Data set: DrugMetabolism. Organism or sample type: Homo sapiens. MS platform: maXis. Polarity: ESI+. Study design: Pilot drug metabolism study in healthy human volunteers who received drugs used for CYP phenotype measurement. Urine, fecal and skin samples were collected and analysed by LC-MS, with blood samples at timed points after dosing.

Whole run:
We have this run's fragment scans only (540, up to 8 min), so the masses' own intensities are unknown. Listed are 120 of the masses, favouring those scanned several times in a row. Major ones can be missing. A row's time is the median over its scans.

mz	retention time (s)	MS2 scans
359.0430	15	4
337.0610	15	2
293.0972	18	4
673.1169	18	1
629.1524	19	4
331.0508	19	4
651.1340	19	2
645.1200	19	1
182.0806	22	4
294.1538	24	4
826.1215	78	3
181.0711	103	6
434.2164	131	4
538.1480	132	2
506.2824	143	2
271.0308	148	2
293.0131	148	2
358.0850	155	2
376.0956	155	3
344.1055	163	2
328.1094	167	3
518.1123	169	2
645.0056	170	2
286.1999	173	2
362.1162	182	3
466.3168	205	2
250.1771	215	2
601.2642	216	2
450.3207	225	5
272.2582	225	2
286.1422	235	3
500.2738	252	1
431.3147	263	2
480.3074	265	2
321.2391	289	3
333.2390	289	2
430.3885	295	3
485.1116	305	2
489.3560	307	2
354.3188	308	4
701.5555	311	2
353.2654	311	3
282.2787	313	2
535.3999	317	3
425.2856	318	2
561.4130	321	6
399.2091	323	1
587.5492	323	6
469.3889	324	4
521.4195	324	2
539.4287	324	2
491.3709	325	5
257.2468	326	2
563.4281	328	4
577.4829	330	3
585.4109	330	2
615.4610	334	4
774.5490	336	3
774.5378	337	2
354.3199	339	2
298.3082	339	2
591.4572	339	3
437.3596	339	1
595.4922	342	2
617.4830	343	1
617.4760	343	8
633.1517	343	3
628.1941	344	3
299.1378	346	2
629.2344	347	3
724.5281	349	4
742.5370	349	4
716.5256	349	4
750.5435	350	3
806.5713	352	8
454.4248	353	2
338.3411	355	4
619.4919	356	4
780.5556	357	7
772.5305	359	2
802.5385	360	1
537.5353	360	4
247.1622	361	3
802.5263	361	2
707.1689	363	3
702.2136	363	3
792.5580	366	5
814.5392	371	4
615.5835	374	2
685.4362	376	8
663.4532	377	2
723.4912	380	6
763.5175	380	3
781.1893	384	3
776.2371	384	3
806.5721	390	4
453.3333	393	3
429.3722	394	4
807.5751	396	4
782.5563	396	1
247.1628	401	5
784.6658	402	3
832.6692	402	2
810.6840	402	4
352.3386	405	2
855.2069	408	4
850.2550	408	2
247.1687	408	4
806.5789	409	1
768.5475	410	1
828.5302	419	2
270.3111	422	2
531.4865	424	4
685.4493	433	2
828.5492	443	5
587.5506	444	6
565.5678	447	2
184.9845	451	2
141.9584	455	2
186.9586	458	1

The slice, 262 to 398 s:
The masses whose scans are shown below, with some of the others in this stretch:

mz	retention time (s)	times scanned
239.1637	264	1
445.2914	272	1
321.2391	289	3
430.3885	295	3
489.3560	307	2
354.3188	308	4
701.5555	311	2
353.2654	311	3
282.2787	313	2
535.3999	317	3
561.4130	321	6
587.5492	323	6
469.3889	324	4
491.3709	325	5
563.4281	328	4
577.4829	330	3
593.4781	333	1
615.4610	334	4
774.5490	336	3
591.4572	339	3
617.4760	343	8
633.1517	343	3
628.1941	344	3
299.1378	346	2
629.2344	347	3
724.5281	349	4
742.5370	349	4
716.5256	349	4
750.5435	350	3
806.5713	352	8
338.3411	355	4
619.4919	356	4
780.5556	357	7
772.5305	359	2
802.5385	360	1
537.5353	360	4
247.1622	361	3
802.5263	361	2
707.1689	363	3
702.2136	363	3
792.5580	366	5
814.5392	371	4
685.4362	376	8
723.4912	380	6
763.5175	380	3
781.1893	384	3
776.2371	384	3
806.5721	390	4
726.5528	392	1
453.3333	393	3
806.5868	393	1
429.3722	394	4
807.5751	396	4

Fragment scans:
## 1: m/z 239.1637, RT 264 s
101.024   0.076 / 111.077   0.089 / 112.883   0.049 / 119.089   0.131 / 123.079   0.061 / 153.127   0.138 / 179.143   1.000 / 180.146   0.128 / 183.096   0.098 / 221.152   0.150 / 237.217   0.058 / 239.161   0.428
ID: C14H23O3+; most likely C14H22O3 as [M+H]+. No structure assigned. Confidence 0.93.
Fragment ions: 239.161 = C14H23O3+ precursor; 221.152 = C14H21O2+ (loss of H2O); 179.143 = C12H19O+ (loss of C2H4O2); 153.127 = C10H17O+ (loss of C4H6O2); 123.079 = C8H11O+; 101.024 = C4H5O3+
Possible structures for C14H22O3 [M+H]+ (probability): 3,4-Dimethyl-5-pentyl-2-furanpropanoic acid, CCCCCc1oc(CCC(=O)O)c(C)c1C: 25%; something else: 75%

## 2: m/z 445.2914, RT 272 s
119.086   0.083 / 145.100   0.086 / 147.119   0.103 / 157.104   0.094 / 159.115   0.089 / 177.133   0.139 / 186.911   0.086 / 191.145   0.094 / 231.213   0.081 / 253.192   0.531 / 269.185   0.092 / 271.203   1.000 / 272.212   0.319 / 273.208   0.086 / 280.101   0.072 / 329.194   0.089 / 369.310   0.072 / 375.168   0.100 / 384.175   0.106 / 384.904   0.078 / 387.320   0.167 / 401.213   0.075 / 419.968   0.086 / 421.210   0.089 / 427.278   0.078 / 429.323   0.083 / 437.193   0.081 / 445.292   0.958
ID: C27H41O5+; most likely C27H40O5 as [M+H]+. No structure assigned. Confidence 0.91. Class: Steroids and steroid derivatives. A better scan would help confirm this.
Fragment ions: 445.292 = C27H41O5+ precursor; 427.278 = C27H39O4+ (loss of H2O); 271.203 = C19H27O+; 253.192 = C19H25+; 159.115 = C12H15+; 145.100 = C11H13+; 119.086 = C9H11+

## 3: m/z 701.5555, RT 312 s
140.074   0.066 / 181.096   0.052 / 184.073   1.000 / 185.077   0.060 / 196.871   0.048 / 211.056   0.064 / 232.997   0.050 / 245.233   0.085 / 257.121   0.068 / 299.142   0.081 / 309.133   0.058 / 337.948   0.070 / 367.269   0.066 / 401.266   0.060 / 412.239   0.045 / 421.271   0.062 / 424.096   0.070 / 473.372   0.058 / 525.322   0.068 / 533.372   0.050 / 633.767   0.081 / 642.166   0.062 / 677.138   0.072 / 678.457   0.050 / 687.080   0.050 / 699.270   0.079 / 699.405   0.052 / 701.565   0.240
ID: Lipid: SM 34:2;O2 (C39H77N2O6P, [M+H]+). Only the total of carbons and double bonds is known.
Fragment ions: 533.372 = C27H54N2O6P+; 473.372 = C27H54O4P+; 421.271 = C21H42O6P+; 367.269 = C17H40N2O4P+

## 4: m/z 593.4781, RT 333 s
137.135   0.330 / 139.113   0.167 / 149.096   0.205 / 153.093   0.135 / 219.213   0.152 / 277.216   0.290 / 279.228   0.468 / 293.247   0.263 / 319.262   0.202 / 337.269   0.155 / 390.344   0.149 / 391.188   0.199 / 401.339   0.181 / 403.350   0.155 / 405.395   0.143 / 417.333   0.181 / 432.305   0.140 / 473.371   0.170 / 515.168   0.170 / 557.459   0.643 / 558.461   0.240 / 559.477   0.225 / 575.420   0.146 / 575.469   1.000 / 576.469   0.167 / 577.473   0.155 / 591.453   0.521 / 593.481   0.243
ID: Ion formula probably C36H65O6+. Confidence 0.83.
Fragment ions: 593.481 = C36H65O6+ precursor; 575.469 = C36H63O5+ (loss of H2O); 557.459 = C36H61O4+ (loss of 2 H2O); 417.333 = C27H45O3+; 401.339 = C27H45O2+; 337.269 = C21H37O3+; 319.262 = C21H35O2+; 293.247 = C19H33O2+; 279.228 = C18H31O2+; 277.216 = C18H29O2+; 149.096 = C10H13O+

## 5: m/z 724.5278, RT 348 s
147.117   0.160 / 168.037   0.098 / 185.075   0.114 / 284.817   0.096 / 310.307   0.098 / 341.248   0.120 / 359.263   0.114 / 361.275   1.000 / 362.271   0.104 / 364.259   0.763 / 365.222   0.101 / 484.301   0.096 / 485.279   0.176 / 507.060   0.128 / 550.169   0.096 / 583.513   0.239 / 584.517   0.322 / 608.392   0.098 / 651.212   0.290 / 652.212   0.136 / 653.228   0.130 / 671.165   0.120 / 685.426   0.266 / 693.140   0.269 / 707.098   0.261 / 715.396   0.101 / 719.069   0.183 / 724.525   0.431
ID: Probably PE O-36:5, C41H74NO7P, as [M+H]+. Confidence 0.75.
Fragment ions: 724.525 = C41H75NO7P+ precursor; 341.248 = C23H33O2+; 310.307 = C20H40NO+; 147.117 = C11H15+

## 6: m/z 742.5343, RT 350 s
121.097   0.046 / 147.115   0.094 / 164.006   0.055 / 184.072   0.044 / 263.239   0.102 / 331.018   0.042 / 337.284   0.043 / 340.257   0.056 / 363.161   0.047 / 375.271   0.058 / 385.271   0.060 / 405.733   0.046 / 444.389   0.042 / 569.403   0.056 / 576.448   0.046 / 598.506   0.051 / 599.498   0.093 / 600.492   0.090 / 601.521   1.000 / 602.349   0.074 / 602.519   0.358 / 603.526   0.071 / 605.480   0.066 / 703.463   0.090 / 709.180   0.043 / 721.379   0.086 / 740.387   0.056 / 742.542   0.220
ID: Level 3: PE 36:3 | C41H76NO8P | [M+H]+. Only the total of carbons and double bonds is known.
Fragment ions: 742.542 = C41H77NO8P+ precursor; 602.519 = C35H73NO4P+; 601.521 = C39H69O4+; 340.257 = C16H39NO4P+; 147.115 = C11H15+

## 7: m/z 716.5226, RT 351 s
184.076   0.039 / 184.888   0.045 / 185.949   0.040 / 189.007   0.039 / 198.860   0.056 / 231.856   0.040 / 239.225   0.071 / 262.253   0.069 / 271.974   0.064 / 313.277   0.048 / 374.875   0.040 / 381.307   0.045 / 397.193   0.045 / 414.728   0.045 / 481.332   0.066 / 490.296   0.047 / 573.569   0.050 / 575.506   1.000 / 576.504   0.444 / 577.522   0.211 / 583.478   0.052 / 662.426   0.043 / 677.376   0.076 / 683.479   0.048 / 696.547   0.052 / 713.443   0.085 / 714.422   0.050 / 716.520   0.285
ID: [M+H]+ of PE 34:2, C39H74NO8P (rule-based lipid annotation).
Fragment ions: 716.520 = C39H75NO8P+ precursor; 577.522 = C37H69O4+; 576.504 = C33H71NO4P+; 575.506 = C37H67O4+; 397.193 = C17H34O8P+; 381.307 = C20H46O4P+; 262.253 = C18H32N+

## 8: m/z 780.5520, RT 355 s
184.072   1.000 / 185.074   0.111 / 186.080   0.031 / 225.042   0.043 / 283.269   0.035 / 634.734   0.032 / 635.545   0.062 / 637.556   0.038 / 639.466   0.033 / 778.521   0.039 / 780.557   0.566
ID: Level 3: PC 36:5 | C44H78NO8P | [M+H]+.
Fragment ions: 780.557 = C44H79NO8P+ precursor; 184.072 = C5H15NO4P+

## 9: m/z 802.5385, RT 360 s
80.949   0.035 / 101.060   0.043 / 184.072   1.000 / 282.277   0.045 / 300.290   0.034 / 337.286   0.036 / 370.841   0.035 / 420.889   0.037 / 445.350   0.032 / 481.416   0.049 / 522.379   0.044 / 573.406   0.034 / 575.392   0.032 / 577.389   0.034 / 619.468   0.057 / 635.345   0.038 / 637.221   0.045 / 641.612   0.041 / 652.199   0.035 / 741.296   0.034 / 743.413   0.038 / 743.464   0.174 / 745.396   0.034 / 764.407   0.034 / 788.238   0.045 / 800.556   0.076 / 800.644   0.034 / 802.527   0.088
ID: Elutes with scan 8, and the two masses fit one molecule, C44H78NO8P, as [M+H]+ there and [M+Na]+ here. That would make the ion C44H78NNaO8P+.
Fragment ions: 802.527 = C44H78NNaO8P+ precursor; 743.464 = C41H69NaO8P+ (loss of C3H9N); 282.277 = C18H36NO+; 101.060 = C5H9O2+

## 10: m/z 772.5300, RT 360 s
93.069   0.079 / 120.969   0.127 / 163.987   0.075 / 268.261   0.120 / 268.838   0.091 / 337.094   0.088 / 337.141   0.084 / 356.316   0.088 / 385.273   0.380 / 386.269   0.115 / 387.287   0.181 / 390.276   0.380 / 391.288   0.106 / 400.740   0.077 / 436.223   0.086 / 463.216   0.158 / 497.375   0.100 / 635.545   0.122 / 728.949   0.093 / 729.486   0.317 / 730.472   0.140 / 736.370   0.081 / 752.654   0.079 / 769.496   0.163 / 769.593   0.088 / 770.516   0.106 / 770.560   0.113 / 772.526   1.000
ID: Probably PE O-38:6, C43H76NO7P, as [M+Na]+. Another ion of the same compound would help confirm this. Confidence 0.78.
Fragment ions: 772.526 = C43H76NNaO7P+ precursor; 730.472 = C40H70NNaO7P+ (loss of C3H6); 729.486 = C41H71NaO7P+ (loss of C2H5N); 463.216 = C23H37NaO6P+; 356.316 = C21H42NO3+; 268.261 = C17H34NO+; 120.969 = C2H2O4P+

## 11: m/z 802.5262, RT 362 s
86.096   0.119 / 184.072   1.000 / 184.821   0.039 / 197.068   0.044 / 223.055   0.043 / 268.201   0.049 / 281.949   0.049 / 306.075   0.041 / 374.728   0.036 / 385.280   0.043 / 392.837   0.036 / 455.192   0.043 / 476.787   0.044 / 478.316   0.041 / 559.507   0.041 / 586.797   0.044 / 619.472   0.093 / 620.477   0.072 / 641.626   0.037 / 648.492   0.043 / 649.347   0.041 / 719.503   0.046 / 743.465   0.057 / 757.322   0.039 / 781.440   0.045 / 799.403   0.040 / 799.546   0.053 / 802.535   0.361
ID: Ion formula probably C44H78NNaO8P+. Another ion of the same compound would help confirm this. Confidence 0.59.
Fragment ions: 802.535 = C44H78NNaO8P+ precursor; 743.465 = C41H69NaO8P+ (loss of C3H9N); 385.280 = C20H43NaO3P+; 86.096 = C5H12N+

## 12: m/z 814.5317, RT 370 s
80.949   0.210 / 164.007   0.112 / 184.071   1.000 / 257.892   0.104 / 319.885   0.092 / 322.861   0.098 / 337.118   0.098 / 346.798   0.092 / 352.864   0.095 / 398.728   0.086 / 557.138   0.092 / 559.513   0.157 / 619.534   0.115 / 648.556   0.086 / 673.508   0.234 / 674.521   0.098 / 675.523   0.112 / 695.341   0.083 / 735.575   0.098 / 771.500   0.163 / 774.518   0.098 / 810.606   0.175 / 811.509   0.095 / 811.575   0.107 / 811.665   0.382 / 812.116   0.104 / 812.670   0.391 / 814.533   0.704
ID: Ion formula probably C45H78NNaO8P+. Confidence 0.81. Class: Glycerophospholipids. Another ion of the same compound would help confirm this.
Fragment ions: 814.533 = C45H78NNaO8P+ precursor; 164.007 = C2H8NNaO4P+

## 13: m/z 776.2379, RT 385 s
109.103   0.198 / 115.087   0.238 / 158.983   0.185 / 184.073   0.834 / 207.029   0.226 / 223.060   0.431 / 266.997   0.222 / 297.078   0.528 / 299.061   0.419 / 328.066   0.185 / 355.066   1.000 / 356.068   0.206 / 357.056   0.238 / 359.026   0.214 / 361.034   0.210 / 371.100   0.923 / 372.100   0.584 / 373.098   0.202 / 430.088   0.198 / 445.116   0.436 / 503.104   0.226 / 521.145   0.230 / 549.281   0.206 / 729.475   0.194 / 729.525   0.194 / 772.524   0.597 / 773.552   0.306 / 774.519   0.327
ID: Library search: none. Formula: undetermined. Low-mass fragments fit 115.087 C5H11N2O+.

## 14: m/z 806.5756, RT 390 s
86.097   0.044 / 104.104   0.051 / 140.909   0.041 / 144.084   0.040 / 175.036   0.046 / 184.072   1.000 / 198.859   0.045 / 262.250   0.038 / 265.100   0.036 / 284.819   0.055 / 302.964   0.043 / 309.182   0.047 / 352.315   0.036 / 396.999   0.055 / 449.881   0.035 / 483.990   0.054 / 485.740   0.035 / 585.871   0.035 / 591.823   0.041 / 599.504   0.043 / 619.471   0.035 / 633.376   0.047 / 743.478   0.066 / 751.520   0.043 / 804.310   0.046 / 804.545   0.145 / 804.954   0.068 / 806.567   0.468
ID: Ion formula probably C46H81NO8P+. Confidence 0.58.
Fragment ions: 806.567 = C46H81NO8P+ precursor; 751.520 = C43H76O8P+ (loss of C3H5N); 599.504 = C39H67O4+; 184.072 = C5H15NO4P+; 175.036 = C3H12O6P+; 86.097 = C5H12N+

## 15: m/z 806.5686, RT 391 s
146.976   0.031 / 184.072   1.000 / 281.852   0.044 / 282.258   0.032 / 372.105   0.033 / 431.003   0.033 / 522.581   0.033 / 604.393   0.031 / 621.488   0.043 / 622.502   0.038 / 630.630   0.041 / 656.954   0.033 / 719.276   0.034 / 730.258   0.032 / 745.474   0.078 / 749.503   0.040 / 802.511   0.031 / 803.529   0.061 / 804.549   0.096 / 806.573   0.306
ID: C46H81NO8P+; most likely C46H80NO8P as [M+H]+. No structure assigned. Confidence 0.77. Class: Glycerophospholipids.
Fragment ions: 806.573 = C46H81NO8P+ precursor; 749.503 = C43H74O8P+ (loss of C3H7N); 184.072 = C5H15NO4P+

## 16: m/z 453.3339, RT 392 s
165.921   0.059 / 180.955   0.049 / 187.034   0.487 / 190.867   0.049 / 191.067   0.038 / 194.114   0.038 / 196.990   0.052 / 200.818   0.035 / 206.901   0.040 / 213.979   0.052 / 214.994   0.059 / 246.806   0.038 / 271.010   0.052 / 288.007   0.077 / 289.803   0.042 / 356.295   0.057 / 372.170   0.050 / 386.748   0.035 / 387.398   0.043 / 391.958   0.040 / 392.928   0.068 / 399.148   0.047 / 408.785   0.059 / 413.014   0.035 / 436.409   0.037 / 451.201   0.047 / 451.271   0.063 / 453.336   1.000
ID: Ion formula probably C30H45O3+. A better scan would help confirm this.

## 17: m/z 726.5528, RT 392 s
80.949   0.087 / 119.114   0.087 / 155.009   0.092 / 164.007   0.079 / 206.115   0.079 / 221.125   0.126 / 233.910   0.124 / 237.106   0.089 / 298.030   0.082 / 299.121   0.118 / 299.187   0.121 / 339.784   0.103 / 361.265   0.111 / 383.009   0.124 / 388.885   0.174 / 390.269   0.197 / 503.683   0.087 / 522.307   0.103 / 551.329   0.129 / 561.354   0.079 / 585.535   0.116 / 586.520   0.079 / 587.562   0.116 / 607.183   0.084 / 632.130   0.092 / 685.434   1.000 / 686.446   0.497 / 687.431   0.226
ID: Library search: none. Formula: undetermined. Losses from the precursor: C2H8NO4P to 585.535.

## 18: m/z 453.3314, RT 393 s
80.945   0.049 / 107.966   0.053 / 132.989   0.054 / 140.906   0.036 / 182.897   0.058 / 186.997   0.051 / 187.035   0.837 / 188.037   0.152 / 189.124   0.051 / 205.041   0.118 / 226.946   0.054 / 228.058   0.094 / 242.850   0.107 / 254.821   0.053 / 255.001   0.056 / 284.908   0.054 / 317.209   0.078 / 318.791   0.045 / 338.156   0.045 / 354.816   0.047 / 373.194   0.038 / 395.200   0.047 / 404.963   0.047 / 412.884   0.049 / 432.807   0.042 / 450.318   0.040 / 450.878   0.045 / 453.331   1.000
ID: Ion formula probably C30H45O3+. A better scan would help confirm this. Some main peaks are unassigned, so the spectrum may be mixed.

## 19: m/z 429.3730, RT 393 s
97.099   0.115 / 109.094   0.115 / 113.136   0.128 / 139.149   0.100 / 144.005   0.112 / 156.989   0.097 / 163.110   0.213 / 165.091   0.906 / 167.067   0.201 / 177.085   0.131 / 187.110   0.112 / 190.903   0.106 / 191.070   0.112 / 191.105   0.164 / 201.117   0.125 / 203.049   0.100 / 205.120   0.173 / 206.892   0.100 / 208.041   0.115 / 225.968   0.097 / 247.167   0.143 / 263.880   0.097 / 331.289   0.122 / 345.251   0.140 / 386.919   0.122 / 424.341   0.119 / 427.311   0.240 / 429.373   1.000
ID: Ion formula probably C29H49O2+.

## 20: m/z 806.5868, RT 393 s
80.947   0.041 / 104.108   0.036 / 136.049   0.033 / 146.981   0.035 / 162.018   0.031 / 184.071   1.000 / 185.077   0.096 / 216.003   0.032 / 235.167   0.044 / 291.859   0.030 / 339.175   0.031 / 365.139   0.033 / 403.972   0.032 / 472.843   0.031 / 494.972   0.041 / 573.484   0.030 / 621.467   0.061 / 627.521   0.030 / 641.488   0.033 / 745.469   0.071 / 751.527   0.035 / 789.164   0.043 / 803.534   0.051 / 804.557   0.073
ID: A weak lead: PC 35:1;O2, C43H84NO10P, [M+H]+. Confidence 0.53.
Fragment ions: 235.167 = C15H23O2+; 184.071 = C5H15NO4P+

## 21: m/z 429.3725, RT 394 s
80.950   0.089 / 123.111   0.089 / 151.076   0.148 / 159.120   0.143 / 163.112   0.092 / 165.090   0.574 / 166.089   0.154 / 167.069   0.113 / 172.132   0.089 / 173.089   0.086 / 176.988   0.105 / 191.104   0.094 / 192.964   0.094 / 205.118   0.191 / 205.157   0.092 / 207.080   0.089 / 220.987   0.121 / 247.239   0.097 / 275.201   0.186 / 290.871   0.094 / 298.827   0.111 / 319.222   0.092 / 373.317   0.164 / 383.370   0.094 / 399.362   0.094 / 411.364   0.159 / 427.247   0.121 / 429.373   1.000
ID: Ion formula probably C29H49O2+.

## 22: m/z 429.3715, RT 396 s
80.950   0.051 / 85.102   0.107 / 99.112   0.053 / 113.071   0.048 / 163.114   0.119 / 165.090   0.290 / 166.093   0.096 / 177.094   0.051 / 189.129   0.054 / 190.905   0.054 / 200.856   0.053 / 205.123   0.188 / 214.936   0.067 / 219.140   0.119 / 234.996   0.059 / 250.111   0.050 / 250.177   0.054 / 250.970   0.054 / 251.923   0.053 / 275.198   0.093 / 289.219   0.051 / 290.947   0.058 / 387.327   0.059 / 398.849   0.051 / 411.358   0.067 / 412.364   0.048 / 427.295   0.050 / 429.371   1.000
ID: Ion formula probably C29H49O2+.

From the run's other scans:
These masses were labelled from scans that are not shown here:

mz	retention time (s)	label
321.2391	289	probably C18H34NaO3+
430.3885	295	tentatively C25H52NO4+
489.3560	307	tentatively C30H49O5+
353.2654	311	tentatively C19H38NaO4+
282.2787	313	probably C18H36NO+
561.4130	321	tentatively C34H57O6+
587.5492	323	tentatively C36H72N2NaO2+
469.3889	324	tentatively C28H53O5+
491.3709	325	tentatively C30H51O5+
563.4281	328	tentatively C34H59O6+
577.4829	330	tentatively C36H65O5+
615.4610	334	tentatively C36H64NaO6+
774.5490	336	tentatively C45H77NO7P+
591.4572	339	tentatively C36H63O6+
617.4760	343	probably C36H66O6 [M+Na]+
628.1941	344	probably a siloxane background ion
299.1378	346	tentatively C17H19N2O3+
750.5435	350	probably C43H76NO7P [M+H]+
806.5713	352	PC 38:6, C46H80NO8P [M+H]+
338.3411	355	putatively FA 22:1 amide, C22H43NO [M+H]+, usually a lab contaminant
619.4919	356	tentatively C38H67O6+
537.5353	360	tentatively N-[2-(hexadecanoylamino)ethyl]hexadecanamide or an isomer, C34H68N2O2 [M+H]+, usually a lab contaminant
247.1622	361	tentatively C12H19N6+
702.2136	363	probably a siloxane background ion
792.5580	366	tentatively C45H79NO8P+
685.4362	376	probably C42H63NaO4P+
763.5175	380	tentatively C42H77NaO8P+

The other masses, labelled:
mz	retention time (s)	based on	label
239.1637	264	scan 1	probably C14H22O3 [M+H]+
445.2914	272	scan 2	probably C27H40O5 [M+H]+
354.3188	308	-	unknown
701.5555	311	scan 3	SM 34:2;O2, C39H77N2O6P [M+H]+
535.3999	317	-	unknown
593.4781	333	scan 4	tentatively C36H65O6+
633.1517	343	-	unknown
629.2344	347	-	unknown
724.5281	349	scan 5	likely PE O-36:5, C41H74NO7P [M+H]+
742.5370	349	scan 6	PE 36:3, C41H76NO8P [M+H]+
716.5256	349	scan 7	PE 34:2, C39H74NO8P [M+H]+
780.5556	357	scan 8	PC 36:5, C44H78NO8P [M+H]+
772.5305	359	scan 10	likely PE O-38:6, C43H76NO7P [M+Na]+
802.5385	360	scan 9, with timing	probably [M+Na]+ of the molecule that gives 780.5556 (PC 36:5)
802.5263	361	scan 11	tentatively C44H78NNaO8P+
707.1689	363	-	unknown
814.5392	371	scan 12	tentatively C45H78NNaO8P+
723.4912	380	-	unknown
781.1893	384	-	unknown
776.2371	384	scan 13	unknown
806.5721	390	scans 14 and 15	probably C46H80NO8P [M+H]+
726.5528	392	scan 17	unknown
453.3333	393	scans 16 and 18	tentatively C30H45O3+
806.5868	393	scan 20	tentatively PC 35:1;O2, C43H84NO10P [M+H]+
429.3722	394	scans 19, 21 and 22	tentatively C29H49O2+
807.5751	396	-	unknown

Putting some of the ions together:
- At 357 s, 2 masses probably come from one molecule, PC 36:5 (C44H78NO8P): 780.5556 [M+H]+ and 802.5385 [M+Na]+.